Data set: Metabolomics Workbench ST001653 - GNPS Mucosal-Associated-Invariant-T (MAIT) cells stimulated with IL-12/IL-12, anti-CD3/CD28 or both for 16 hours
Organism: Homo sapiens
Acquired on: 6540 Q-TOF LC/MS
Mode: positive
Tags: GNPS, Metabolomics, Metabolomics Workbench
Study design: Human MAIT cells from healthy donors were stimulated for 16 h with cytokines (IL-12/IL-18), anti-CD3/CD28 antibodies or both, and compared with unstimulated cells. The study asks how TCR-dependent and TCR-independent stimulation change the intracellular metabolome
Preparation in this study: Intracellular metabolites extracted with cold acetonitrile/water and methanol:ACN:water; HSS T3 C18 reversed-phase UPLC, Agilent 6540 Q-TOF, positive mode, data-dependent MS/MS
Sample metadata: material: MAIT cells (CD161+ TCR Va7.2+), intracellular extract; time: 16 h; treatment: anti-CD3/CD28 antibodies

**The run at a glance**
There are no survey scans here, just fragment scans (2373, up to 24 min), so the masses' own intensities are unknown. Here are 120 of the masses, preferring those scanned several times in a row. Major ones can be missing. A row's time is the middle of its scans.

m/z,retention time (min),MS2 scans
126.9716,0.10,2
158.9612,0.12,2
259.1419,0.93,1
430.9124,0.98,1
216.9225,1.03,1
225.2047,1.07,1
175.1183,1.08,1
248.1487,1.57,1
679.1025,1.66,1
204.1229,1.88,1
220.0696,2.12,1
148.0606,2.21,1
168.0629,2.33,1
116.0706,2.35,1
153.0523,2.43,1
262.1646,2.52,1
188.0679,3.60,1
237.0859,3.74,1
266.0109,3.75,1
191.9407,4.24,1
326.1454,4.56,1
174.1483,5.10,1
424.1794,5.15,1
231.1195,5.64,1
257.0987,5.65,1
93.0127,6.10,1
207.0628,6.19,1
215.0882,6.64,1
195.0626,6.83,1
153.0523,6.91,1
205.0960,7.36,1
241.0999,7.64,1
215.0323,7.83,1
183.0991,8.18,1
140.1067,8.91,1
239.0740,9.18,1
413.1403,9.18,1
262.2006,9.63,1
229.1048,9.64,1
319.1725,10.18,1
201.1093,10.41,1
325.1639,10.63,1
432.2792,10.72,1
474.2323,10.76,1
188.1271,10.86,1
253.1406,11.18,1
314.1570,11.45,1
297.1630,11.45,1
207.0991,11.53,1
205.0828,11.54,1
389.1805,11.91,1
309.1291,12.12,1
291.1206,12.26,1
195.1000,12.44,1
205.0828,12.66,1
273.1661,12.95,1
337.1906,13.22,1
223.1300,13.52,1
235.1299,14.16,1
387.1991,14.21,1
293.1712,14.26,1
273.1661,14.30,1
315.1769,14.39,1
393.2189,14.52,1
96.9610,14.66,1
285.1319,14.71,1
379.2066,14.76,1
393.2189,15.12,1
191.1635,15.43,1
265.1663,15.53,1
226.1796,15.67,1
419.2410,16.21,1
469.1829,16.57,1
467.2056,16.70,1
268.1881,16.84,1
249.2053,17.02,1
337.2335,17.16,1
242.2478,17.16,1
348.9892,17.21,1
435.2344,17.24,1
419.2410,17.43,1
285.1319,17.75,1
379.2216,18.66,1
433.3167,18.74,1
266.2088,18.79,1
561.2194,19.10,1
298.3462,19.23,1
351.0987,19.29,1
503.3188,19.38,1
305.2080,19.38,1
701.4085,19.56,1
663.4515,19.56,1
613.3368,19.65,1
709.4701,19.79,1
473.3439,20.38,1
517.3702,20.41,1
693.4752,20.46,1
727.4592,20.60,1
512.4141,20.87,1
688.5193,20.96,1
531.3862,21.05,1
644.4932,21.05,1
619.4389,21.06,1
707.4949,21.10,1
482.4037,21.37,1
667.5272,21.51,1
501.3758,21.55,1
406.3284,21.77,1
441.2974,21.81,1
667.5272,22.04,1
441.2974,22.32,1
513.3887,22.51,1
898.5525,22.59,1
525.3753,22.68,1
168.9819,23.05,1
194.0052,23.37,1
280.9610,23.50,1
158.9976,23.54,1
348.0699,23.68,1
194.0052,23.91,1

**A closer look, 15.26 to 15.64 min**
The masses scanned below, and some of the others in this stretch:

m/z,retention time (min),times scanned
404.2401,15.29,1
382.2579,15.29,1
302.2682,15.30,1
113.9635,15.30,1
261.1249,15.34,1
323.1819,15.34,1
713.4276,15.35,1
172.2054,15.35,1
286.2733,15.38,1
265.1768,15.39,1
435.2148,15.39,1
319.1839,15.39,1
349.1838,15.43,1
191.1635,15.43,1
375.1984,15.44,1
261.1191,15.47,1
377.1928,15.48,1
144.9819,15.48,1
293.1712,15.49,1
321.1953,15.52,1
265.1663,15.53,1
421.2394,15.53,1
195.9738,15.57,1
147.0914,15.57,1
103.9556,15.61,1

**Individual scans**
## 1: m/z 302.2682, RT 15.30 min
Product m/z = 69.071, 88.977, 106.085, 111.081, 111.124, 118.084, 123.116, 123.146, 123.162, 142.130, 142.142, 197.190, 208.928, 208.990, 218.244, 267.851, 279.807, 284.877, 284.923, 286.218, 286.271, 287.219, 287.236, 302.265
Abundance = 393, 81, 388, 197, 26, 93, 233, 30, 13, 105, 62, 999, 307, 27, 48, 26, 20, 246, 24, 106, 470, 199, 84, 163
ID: Tentative composition C17H36NO3+. (p = 0.55).
Assigned peaks:
69.071: C5H9+
106.085: C4H12NO2+
111.081: C7H11O+
123.116: C9H15+
197.190: C13H25O+
302.265: C17H36NO3+ (precursor)

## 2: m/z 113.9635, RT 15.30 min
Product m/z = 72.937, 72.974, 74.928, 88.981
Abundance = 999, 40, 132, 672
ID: Likely inorganic or metal-containing ion. (p = 0.65)

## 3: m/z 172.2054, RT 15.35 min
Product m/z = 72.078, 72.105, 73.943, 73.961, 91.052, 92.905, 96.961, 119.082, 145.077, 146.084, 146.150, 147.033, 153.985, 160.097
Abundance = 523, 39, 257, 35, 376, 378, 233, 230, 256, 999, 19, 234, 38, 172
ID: Tentative composition C11H26N+. Some main peaks are unassigned, so the spectrum may be mixed.

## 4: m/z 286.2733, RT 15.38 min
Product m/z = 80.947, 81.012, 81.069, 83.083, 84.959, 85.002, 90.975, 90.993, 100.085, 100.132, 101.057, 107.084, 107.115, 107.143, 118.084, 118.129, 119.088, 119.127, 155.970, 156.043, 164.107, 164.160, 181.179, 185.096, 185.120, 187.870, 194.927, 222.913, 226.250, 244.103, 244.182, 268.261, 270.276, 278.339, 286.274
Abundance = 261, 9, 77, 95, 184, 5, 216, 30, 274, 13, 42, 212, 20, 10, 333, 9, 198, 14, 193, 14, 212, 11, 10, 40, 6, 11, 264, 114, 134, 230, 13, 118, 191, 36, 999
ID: Tentative composition C17H36NO2+. Some main peaks are unassigned, so the spectrum may be mixed.

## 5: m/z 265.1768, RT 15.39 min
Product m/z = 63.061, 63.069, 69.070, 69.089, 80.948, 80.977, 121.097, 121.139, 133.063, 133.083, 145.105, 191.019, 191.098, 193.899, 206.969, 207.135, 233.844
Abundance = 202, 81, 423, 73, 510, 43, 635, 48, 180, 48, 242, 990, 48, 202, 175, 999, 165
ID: Low-mass fragments fit 121.097 C4H13N2O2+, 69.070 C5H9+.

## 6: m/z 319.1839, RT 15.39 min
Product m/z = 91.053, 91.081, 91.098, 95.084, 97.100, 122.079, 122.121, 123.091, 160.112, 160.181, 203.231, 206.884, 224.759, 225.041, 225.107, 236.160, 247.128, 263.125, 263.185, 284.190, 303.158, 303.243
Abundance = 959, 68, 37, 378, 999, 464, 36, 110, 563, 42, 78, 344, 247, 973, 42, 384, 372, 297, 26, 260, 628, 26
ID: Low-mass fragments fit 160.112 C11H14N+, 123.091 C7H11N2+.

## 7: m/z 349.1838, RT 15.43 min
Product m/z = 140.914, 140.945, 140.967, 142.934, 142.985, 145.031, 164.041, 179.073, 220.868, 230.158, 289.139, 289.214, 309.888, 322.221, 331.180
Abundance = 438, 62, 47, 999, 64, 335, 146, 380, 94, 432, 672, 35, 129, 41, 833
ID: Tentative composition C18H23F2N4O+.

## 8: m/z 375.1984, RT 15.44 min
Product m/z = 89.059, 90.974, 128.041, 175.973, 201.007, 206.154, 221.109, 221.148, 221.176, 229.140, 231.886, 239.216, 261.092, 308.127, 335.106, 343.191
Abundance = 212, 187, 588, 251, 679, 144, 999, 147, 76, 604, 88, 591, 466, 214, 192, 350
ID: Mass differences fit C6H10O4 to 229.140. Low-mass fragments fit 89.059 C4H9O2+.

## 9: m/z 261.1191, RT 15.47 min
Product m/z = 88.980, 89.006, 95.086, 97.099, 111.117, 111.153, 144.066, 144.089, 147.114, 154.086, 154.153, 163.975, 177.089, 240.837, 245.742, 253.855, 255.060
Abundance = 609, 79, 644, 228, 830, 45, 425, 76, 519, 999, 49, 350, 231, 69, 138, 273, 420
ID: Low-mass fragments fit 144.066 C6H10NO3+, 111.117 C8H15+.

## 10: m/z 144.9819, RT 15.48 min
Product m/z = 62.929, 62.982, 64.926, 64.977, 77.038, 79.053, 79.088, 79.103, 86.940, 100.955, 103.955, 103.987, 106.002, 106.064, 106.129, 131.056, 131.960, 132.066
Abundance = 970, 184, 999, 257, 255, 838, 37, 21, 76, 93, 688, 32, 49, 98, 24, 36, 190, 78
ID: Likely inorganic or metal-containing ion. (p = 0.80)

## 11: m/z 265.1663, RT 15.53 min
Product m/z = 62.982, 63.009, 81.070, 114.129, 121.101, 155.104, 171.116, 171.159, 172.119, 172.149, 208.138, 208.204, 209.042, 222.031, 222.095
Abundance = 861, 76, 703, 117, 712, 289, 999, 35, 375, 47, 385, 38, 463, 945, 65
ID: Low-mass fragments fit 121.101 C9H13+, 81.070 C6H9+.

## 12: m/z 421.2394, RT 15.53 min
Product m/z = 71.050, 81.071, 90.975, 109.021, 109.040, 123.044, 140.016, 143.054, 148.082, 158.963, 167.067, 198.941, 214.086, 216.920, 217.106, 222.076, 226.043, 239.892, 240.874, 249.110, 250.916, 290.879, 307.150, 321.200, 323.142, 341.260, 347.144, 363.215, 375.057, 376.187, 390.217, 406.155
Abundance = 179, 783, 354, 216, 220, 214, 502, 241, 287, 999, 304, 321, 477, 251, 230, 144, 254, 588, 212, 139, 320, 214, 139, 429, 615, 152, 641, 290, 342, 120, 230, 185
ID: Low-mass fragments fit 123.044 C7H7O2+, 109.040 C5H5N2O+, 81.071 C6H9+.

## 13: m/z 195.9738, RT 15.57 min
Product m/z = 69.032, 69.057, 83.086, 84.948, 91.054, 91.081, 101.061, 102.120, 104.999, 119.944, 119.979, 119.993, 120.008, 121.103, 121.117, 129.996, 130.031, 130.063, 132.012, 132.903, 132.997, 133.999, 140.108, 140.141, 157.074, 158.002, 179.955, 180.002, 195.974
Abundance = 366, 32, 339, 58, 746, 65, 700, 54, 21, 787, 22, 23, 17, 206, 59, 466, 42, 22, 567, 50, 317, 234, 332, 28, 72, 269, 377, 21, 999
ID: Unknown.

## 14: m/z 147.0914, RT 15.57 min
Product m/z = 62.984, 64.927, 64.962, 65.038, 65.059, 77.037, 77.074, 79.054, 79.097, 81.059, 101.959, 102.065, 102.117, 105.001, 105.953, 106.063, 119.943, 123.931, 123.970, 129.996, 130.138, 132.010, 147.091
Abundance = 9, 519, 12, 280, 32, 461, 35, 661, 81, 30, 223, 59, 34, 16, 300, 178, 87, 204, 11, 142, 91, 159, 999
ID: Tentative composition C9H11N2+. Some main peaks are unassigned, so the spectrum may be mixed.

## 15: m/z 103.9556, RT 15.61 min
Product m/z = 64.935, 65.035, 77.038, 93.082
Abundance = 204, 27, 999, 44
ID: Likely inorganic or metal-containing ion. This scan alone may not settle the call. (p = 0.78)

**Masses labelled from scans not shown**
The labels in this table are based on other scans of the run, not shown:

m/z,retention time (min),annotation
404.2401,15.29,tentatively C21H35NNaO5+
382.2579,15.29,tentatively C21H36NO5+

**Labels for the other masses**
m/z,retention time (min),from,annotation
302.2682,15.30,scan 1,tentatively C17H36NO3+
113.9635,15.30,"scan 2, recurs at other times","probably an inorganic or metal-containing ion (perhaps background, or a peak's tail)"
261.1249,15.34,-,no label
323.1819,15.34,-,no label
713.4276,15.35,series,"likely an ethoxylated polymer, one of a series 44.026 Da apart in neutral mass"
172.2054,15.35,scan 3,tentatively C11H26N+ (the spectrum may be mixed)
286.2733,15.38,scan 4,tentatively C17H36NO2+ (the spectrum may be mixed)
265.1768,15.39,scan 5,no label
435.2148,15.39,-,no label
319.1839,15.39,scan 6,no label
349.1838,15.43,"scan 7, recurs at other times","tentatively C18H23F2N4O+ (perhaps background, or a peak's tail)"
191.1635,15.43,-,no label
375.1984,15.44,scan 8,no label
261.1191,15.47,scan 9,no label
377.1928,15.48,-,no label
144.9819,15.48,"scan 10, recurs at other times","probably an inorganic or metal-containing ion (perhaps background, or a peak's tail)"
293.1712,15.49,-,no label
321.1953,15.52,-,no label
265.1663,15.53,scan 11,no label
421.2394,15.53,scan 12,no label
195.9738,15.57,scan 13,no label
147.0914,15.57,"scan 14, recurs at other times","tentatively C9H11N2+ (the spectrum may be mixed) (perhaps background, or a peak's tail)"
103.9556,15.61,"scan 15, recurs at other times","probably an inorganic or metal-containing ion (perhaps background, or a peak's tail)"